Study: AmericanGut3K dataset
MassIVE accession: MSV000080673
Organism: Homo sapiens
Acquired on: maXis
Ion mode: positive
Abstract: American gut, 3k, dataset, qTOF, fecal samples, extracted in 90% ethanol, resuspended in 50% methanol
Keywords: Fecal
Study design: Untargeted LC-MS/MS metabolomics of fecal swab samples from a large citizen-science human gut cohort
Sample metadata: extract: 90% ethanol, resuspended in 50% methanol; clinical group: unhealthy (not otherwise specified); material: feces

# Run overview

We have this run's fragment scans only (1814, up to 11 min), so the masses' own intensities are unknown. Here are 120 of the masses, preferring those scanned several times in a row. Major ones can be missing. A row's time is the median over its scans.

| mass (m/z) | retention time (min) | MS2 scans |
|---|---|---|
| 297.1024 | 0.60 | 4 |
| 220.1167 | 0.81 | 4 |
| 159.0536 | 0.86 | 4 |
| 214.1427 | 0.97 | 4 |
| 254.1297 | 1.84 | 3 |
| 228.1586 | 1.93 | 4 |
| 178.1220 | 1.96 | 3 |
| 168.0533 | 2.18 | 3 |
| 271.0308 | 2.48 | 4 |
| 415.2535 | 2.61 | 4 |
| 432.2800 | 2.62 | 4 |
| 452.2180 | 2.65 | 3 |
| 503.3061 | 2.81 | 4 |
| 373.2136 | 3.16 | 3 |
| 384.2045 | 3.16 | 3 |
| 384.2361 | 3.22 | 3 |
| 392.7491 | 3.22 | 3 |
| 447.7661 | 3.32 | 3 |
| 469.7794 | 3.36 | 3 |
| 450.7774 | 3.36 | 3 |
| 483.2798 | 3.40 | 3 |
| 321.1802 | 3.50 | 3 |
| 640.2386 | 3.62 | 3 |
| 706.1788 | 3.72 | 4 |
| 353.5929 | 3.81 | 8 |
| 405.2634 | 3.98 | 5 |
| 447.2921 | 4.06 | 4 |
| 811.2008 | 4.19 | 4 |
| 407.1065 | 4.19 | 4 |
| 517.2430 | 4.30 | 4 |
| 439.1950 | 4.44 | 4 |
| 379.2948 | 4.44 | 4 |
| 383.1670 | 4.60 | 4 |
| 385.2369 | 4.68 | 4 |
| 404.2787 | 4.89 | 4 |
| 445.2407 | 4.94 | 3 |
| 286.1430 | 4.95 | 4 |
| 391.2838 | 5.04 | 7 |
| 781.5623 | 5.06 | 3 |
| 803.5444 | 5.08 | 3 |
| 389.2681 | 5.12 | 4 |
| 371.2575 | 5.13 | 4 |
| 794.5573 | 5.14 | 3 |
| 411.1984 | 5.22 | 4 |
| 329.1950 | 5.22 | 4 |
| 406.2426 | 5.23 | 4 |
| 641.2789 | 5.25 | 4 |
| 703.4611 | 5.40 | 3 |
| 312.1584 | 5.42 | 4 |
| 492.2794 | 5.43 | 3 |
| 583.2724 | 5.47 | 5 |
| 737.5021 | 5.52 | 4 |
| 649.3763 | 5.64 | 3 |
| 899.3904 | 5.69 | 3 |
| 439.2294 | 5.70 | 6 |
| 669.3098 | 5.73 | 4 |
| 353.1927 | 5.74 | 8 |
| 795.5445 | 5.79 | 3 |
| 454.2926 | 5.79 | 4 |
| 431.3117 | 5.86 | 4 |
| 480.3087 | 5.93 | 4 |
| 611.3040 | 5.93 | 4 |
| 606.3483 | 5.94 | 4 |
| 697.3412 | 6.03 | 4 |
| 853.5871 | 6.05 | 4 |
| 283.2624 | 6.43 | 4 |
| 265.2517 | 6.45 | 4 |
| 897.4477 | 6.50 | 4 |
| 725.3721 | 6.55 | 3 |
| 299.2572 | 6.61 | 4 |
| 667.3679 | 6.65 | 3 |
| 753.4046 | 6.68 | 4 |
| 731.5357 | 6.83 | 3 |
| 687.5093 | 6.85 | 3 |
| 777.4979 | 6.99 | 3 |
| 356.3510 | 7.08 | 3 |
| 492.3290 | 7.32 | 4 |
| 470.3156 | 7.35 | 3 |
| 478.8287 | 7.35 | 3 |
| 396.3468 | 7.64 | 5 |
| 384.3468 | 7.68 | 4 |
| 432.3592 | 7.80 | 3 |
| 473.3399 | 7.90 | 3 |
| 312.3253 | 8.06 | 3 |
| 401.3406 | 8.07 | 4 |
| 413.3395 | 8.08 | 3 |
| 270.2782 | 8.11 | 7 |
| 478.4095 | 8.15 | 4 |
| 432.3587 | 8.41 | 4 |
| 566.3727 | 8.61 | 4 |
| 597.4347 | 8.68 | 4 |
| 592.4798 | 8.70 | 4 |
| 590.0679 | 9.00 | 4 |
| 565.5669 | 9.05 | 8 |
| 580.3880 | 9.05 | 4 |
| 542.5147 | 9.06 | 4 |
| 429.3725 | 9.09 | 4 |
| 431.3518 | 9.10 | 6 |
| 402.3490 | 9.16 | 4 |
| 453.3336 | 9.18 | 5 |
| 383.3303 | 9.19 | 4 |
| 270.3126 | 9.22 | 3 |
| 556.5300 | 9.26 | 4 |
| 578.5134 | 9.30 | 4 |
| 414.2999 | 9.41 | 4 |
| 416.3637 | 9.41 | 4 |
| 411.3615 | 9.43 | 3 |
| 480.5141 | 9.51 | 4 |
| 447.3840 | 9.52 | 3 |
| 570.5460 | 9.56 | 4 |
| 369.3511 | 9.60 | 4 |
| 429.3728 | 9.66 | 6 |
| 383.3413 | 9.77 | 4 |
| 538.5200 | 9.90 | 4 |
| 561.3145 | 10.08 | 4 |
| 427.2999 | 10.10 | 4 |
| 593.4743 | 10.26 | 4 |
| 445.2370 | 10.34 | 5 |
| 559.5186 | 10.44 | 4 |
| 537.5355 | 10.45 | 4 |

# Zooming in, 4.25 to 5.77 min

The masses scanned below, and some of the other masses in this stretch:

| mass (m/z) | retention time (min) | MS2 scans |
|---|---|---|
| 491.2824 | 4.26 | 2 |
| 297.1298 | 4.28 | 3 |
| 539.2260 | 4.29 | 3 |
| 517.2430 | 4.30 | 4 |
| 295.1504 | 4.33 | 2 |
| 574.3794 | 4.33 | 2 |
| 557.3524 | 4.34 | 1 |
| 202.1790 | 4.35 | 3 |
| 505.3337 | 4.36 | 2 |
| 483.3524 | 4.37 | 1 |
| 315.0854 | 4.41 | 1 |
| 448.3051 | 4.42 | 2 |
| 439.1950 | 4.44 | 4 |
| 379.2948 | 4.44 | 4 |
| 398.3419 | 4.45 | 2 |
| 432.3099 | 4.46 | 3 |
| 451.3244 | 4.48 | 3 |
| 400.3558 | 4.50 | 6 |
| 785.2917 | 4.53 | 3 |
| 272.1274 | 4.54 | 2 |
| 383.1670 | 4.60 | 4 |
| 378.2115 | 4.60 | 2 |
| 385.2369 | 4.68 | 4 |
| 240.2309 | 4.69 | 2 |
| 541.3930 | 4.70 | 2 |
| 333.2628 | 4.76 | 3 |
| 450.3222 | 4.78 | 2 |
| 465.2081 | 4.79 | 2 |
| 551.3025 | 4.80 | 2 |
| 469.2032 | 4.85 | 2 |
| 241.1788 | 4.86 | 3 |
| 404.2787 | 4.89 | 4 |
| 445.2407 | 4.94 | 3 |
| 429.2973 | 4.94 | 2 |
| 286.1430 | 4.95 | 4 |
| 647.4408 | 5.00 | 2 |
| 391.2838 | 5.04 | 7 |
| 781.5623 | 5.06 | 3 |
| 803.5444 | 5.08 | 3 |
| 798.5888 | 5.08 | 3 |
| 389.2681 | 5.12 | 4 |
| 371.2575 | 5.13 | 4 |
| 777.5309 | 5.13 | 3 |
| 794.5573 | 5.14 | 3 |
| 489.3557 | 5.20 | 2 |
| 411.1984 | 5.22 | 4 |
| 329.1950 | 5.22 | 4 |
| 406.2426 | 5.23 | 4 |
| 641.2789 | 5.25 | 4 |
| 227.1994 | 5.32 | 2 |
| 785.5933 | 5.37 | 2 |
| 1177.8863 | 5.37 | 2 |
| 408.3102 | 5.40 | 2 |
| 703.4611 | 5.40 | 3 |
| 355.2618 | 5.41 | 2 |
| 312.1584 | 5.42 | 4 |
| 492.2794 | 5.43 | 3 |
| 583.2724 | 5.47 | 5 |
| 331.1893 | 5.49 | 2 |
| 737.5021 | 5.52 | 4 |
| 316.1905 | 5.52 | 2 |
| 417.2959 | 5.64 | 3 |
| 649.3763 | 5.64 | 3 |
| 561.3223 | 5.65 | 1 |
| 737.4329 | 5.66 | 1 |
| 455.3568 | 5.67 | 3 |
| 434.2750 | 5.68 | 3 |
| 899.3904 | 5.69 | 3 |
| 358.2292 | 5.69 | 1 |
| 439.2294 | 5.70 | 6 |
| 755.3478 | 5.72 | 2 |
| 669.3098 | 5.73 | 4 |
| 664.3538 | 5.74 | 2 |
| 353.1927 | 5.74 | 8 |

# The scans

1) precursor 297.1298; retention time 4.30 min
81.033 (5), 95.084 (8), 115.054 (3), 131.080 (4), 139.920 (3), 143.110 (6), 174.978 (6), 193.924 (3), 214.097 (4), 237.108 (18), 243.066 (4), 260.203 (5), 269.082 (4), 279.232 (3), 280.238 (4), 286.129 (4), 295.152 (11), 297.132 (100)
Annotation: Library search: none. No formula scored well. Neutral losses: C2H4O2 to 237.108. Small ions: 115.054 C9H7+.

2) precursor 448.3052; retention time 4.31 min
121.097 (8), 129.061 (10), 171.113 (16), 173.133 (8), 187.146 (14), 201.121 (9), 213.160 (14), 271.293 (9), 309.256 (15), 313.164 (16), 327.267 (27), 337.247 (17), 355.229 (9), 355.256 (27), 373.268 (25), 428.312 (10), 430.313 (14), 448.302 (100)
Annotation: Tentative composition C26H42NO5+.

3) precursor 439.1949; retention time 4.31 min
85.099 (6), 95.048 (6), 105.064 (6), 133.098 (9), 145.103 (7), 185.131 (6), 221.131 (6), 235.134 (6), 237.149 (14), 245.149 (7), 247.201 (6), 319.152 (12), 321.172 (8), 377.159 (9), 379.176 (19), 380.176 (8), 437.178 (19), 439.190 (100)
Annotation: Tentative composition C20H32NaO9+. This scan alone may not settle the call.

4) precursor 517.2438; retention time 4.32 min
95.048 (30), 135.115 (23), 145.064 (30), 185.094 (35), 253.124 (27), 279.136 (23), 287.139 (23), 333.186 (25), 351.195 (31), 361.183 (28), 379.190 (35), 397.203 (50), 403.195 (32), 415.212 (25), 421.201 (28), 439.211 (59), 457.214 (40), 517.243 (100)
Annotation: Tentative composition C28H37O9+. (p = 0.83).
Peaks: 95.048 = C6H7O+; 135.115 = C10H15+; 145.064 = C10H9O+; 185.094 = C13H13O+; 253.124 = C10H21O7+; 279.136 = C19H19O2+; 333.186 = C16H29O7+ (loss of C12H8O2); 361.183 = C17H29O8+ (loss of C11H8O); 379.190 = C17H31O9+ (loss of C11H6); 403.195 = C19H31O9+ (loss of C9H6); 421.201 = C26H29O5+; 439.211 = C26H31O6+ (loss of C2H6O3); 517.243 = C28H37O9+ (precursor)
Chance of each structure for C28H36O9 [M+H]+: CC(=O)OC1CC2(O)CCC3C(CCC4(C)C(c5ccc(=O)oc5)CCC34O)C2(C=O)CC1OC(C)=O: 14%; Penicimeroterpenoid A, COC(=O)C12C(=O)C(C)(O)C(=O)C(C(C)=C1C)C1C34CCC(OC(C)=O)C(C)(C)C3C(CC12C)OC4=O: 5%; none of these: 81%

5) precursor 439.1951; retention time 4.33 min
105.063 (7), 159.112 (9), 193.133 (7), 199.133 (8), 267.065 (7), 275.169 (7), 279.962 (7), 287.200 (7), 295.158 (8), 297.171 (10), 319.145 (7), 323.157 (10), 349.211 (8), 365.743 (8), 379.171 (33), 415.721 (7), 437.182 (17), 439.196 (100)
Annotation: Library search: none. No formula scored well. Neutral losses: C2H4O2 to 379.171.

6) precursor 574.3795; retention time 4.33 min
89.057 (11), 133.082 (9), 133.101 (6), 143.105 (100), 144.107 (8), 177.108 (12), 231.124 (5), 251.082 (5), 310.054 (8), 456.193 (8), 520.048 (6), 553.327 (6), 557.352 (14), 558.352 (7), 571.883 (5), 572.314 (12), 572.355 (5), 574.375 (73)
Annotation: Tentative composition C26H56NO12+. (p = 0.83).
Peaks: 133.101 = C10H13+; 143.105 = C8H15O2+; 557.352 = C26H53O12+ (loss of NH3); 574.375 = C26H56NO12+ (precursor)

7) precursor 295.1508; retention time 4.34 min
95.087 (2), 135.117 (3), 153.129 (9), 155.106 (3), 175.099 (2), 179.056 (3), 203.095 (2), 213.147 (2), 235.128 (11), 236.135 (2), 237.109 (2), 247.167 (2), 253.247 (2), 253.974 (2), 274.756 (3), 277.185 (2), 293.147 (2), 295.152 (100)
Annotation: Likely formula C14H24O5 ([M+Na]+, ion C14H24NaO5+).

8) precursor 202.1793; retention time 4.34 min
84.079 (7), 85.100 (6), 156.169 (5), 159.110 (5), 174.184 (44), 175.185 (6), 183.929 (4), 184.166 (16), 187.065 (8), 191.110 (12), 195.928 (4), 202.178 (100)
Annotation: Likely formula C11H23NO2 ([M+H]+, ion C11H24NO2+). This scan alone may not settle the call. (p = 0.90).
Peaks: 84.079 = C5H10N+ (loss of C6H14O2); 85.100 = C6H13+ (loss of C5H11NO2); 174.184 = C10H24NO+ (loss of CO); 202.178 = C11H24NO2+ (precursor)

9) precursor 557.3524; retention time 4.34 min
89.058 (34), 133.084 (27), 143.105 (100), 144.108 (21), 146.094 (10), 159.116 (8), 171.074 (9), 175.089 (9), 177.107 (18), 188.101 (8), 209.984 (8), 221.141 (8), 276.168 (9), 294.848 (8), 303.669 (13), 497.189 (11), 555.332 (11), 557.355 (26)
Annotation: Composition C26H53O12+; not identified further. (p = 0.94).
Peaks: 89.058 = C4H9O2+; 133.084 = C6H13O3+; 143.105 = C8H15O2+; 159.116 = C12H15+

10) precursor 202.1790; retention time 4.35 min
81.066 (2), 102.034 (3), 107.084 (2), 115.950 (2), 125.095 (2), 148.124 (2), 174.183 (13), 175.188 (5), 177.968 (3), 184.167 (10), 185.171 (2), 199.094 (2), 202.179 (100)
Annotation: Likely formula C11H23NO2 ([M+H]+, ion C11H24NO2+). (p = 0.92).
Peaks: 107.084 = C8H11+; 125.095 = C8H13O+; 174.183 = C10H24NO+ (loss of CO); 184.167 = C11H22NO+ (loss of H2O); 202.179 = C11H24NO2+ (precursor)

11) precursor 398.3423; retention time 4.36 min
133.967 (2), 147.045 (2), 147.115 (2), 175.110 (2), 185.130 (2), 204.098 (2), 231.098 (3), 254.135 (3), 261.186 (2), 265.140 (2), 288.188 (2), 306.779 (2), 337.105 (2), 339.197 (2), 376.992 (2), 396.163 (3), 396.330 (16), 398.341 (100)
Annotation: Composition C27H44NO+; not identified further. This scan alone may not settle the call.

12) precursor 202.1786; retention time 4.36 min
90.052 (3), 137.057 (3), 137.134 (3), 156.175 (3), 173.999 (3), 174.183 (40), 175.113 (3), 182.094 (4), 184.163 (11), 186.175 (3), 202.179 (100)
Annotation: Likely formula C11H23NO2 ([M+H]+, ion C11H24NO2+). This scan alone may not settle the call. (p = 0.85).
Peaks: 174.183 = C10H24NO+ (loss of CO); 202.179 = C11H24NO2+ (precursor)

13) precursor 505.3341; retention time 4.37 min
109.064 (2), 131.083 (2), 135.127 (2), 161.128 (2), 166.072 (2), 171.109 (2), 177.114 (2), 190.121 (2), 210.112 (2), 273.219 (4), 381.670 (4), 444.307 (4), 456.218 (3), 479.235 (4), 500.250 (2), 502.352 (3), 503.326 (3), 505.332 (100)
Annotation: Tentative composition C26H49O9+. This scan alone may not settle the call.

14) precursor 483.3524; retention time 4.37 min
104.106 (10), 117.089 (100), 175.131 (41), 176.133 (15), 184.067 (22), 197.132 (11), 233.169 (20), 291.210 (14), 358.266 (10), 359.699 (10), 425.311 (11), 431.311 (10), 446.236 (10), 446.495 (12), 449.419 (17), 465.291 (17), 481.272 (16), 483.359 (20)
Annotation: [M+H]+ of C24H50O9; best candidate, uncertain: PPG (8), CC(O)COC(C)COC(C)COC(C)COC(C)COC(C)COC(C)COC(C)CO.

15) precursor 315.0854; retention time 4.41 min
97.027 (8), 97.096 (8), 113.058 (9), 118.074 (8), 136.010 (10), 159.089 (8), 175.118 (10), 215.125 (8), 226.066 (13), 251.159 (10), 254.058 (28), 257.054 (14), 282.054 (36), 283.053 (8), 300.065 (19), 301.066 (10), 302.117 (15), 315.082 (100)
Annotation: Composition C17H15O6+; not identified further.

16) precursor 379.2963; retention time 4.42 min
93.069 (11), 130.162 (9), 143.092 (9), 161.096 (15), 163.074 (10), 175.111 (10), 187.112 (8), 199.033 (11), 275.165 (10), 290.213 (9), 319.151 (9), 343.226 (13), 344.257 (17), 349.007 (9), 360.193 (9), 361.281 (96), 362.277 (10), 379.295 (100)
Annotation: Tentative composition C22H39N2O3+. This scan alone may not settle the call. (p = 0.86).
Peaks: 93.069 = C7H9+; 163.074 = C10H11O2+; 175.111 = C12H15O+; 344.257 = C22H34NO2+ (loss of H2O + NH3); 361.281 = C22H37N2O2+ (loss of H2O); 379.295 = C22H39N2O3+ (precursor)

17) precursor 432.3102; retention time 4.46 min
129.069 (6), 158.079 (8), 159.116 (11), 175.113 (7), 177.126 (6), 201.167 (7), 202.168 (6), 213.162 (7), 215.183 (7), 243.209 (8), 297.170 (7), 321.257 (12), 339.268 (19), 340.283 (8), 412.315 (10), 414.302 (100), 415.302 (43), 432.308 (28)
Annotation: Composition C26H42NO4+; not identified further.

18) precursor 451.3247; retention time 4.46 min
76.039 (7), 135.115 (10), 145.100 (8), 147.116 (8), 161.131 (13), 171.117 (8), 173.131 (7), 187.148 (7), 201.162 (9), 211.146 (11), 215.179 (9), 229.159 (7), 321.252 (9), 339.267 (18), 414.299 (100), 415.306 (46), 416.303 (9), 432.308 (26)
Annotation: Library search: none. No formula scored well. Small ions: 161.131 C12H17+, 147.116 C11H15+, 145.100 C11H13+, 76.039 C2H6NO2+.

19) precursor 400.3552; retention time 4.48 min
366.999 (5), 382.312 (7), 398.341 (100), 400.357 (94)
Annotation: Composition C27H46NO+; not identified further. This scan alone may not settle the call.

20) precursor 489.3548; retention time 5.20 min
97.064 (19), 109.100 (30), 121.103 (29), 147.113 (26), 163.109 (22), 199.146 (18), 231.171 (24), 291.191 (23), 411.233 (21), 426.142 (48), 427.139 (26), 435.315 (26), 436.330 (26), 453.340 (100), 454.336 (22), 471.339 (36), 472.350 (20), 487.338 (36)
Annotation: Tentative composition C30H49O5+.

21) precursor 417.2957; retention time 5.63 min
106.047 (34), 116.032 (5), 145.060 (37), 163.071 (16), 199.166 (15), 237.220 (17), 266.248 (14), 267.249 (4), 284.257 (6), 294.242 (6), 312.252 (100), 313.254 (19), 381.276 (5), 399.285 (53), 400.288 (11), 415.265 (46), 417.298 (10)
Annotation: Likely formula C21H40N2O6 ([M+H]+, ion C21H41N2O6+). (p = 0.88).
Peaks: 116.032 = C4H6NO3+; 145.060 = C5H9N2O3+; 163.071 = C5H11N2O4+; 199.166 = C12H23O2+; 237.220 = C16H29O+ (loss of C5H12N2O5); 284.257 = C17H34NO2+ (loss of C4H7NO4); 294.242 = C18H32NO2+ (loss of C3H9NO4); 312.252 = C18H34NO3+ (loss of C3H7NO3); 399.285 = C21H39N2O5+ (loss of H2O)
Chance of each structure for C21H40N2O6 [M+H]+: CCCCCCCCCCCCCC(O)CC(=O)NCC(=O)NC(CO)C(=O)O (in silico): 17%; CC(C)CCCCCCCCCCC(O)CC(=O)NCC(=O)NC(CO)C(=O)O (in silico): 4%; none of these: 79%

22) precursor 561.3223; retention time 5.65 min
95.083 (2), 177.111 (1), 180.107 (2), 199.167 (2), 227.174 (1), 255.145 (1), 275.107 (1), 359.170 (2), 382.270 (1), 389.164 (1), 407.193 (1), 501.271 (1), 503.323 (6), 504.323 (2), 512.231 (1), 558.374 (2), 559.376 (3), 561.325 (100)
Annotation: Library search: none. No formula scored well.

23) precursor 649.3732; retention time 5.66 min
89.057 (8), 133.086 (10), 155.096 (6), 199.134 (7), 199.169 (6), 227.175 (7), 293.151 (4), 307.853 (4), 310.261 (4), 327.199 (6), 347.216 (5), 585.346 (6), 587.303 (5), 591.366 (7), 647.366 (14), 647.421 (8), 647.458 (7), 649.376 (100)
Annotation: Tentative composition C30H58NaO13+. This scan alone may not settle the call.

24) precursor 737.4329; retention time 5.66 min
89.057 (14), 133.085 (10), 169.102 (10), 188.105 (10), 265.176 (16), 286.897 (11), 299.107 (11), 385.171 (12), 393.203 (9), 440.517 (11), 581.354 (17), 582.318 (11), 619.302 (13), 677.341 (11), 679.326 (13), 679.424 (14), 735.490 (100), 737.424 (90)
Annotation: Tentative composition C34H66NaO15+. Another ion of the same compound would help confirm this.

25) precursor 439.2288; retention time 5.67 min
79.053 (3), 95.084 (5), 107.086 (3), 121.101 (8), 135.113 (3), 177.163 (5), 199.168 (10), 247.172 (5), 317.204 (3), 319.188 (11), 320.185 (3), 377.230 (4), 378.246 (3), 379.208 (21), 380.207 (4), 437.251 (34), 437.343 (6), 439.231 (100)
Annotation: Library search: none. No formula scored well. Small ions: 107.086 C8H11+.

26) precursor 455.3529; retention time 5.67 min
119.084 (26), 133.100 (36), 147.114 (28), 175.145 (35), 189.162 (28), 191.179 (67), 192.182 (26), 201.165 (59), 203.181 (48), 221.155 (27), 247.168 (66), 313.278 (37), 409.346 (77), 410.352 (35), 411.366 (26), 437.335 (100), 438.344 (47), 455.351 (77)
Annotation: Composition C30H47O3+; not identified further.

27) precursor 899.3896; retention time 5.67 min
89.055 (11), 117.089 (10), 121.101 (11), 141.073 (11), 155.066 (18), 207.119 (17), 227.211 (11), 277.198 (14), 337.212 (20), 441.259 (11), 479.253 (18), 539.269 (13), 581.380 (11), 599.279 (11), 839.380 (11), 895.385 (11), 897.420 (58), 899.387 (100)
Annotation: Tentative composition C41H64NaO20+. This scan alone may not settle the call.

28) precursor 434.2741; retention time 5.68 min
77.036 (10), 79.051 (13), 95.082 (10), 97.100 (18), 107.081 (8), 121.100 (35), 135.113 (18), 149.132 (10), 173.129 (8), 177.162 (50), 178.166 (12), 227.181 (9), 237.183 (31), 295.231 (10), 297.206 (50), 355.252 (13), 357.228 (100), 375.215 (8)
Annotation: Composition C21H40NO8+; not identified further. This scan alone may not settle the call. (p = 0.92).
Peaks: 97.100 = C7H13+; 121.100 = C9H13+; 149.132 = C11H17+; 177.162 = C13H21+; 237.183 = C15H25O2+ (loss of C6H15NO6)

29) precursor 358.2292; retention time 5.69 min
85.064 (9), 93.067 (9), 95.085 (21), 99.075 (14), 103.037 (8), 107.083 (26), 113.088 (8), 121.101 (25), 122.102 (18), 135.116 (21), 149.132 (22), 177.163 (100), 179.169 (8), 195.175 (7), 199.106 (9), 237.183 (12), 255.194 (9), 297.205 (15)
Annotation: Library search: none. No formula scored well. Small ions: 149.132 C11H17+, 135.116 C10H15+, 121.101 C9H13+, 103.037 C4H7O3+, 95.085 C7H11+.

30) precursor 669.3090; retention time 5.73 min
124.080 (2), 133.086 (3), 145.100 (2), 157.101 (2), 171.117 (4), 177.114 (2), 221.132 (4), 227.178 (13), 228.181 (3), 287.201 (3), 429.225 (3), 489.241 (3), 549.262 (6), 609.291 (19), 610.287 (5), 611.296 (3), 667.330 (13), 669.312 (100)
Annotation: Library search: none. No formula scored well. Neutral losses: C6H12O6 to 489.241. Small ions: 145.100 C11H13+.

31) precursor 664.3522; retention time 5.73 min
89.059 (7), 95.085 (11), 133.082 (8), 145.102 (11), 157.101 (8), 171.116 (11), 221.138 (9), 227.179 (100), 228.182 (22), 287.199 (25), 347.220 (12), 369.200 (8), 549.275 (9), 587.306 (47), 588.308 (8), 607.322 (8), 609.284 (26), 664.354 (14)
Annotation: Tentative composition C31H54NO14+. Another ion of the same compound would help confirm this. (p = 0.80).
Peaks: 89.059 = C4H9O2+; 95.085 = C7H11+; 157.101 = C12H13+; 171.116 = C13H15+; 221.138 = C10H21O5+; 227.179 = C17H23+; 287.199 = C19H27O2+; 347.220 = C21H31O4+; 664.354 = C31H54NO14+ (precursor)

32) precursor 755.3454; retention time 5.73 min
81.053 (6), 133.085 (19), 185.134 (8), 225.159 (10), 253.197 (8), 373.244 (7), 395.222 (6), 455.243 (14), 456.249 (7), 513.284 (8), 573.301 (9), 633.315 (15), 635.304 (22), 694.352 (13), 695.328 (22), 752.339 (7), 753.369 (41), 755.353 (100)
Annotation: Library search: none. No formula scored well.

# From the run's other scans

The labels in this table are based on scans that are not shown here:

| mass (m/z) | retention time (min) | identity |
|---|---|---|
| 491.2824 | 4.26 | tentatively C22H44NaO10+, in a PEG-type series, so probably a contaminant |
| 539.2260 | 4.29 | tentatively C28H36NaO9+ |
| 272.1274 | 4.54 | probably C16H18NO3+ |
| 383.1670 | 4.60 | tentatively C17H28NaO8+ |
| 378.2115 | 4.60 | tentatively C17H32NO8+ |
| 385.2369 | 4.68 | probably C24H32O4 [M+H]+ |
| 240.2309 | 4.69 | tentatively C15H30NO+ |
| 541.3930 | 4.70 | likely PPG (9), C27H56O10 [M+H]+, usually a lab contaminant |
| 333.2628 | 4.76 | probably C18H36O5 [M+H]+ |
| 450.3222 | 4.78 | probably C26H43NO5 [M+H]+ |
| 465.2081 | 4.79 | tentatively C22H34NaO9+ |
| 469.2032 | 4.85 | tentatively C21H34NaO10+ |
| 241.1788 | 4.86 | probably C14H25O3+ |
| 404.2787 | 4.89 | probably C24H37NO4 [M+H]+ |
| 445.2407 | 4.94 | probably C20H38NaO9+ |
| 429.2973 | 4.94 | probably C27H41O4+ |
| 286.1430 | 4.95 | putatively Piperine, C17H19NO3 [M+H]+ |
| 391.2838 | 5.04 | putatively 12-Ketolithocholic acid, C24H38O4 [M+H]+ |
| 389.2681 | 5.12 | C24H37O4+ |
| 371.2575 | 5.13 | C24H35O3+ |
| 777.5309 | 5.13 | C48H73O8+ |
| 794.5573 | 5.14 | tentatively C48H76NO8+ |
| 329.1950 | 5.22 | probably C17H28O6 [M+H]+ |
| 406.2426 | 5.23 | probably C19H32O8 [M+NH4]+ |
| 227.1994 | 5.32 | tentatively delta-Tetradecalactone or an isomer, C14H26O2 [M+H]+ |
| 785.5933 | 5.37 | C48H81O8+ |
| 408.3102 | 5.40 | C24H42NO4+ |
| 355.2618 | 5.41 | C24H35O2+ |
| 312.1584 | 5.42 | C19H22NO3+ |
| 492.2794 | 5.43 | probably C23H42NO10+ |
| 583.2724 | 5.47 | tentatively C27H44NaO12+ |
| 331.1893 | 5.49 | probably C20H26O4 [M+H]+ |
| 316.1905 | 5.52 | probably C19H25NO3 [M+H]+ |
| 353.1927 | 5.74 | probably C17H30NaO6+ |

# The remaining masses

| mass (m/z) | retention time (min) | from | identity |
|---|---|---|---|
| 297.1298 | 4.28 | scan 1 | unknown |
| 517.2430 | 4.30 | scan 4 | tentatively C28H37O9+ |
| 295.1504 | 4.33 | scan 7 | probably C14H24O5 [M+Na]+ |
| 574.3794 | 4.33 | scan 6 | tentatively C26H56NO12+ |
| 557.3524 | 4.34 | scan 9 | C26H53O12+ |
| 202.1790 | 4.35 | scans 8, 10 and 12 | probably C11H23NO2 [M+H]+ |
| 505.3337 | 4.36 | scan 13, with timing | tentatively C26H49O9+, though it may just be [M+Na]+ of the molecule that gives 483.3524 (tentatively PPG (8)), usually a lab contaminant |
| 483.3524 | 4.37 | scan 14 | tentatively PPG (8), C24H50O9 [M+H]+, usually a lab contaminant |
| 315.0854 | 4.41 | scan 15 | probably C17H15O6+ |
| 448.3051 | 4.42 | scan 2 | tentatively C26H42NO5+ |
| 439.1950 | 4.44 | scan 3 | tentatively C20H32NaO9+ |
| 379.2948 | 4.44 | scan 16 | tentatively C22H39N2O3+ |
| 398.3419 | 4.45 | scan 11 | probably C27H44NO+ |
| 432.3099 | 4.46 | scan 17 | probably C26H42NO4+ |
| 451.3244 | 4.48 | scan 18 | unknown |
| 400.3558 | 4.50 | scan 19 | probably C27H46NO+ |
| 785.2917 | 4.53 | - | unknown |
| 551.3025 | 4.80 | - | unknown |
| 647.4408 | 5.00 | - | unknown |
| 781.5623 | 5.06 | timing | probably [2M+H]+ of the molecule that gives 391.2838 (putatively 12-Ketolithocholic acid) |
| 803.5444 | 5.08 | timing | probably [2M+Na]+ of the molecule that gives 391.2838 (putatively 12-Ketolithocholic acid) |
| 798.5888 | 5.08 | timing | probably [2M+NH4]+ of the molecule that gives 391.2838 (putatively 12-Ketolithocholic acid) |
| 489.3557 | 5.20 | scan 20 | tentatively C30H49O5+ |
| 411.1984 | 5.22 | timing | probably [M+Na]+ of the molecule that gives 406.2426 (C19H32O8) |
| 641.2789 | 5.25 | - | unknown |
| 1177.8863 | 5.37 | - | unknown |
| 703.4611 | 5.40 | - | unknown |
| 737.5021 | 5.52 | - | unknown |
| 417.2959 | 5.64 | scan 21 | probably C21H40N2O6 [M+H]+ |
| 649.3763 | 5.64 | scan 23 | tentatively C30H58NaO13+, in a PEG-type series, so probably a contaminant |
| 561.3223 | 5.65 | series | probably an ethoxylated polymer, one of a series 44.026 Da apart in neutral mass |
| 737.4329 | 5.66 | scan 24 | tentatively C34H66NaO15+, in a PEG-type series, so probably a contaminant |
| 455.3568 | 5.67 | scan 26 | probably C30H47O3+ |
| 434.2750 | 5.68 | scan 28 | probably C21H40NO8+ |
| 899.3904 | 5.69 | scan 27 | tentatively C41H64NaO20+ |
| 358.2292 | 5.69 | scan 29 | unknown |
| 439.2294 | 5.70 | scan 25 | unknown |
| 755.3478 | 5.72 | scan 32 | unknown |
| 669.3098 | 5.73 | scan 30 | unknown |
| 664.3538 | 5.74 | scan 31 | tentatively C31H54NO14+ |

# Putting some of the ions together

- At 5.04 min, 4 masses probably come from one molecule, putatively 12-Ketolithocholic acid (C24H38O4): 391.2838 [M+H]+, 781.5623 [2M+H]+, 803.5444 [2M+Na]+ and 798.5888 [2M+NH4]+.
- At 5.23 min, 2 masses probably come from one molecule, C19H32O8: 406.2426 [M+NH4]+ and 411.1984 [M+Na]+.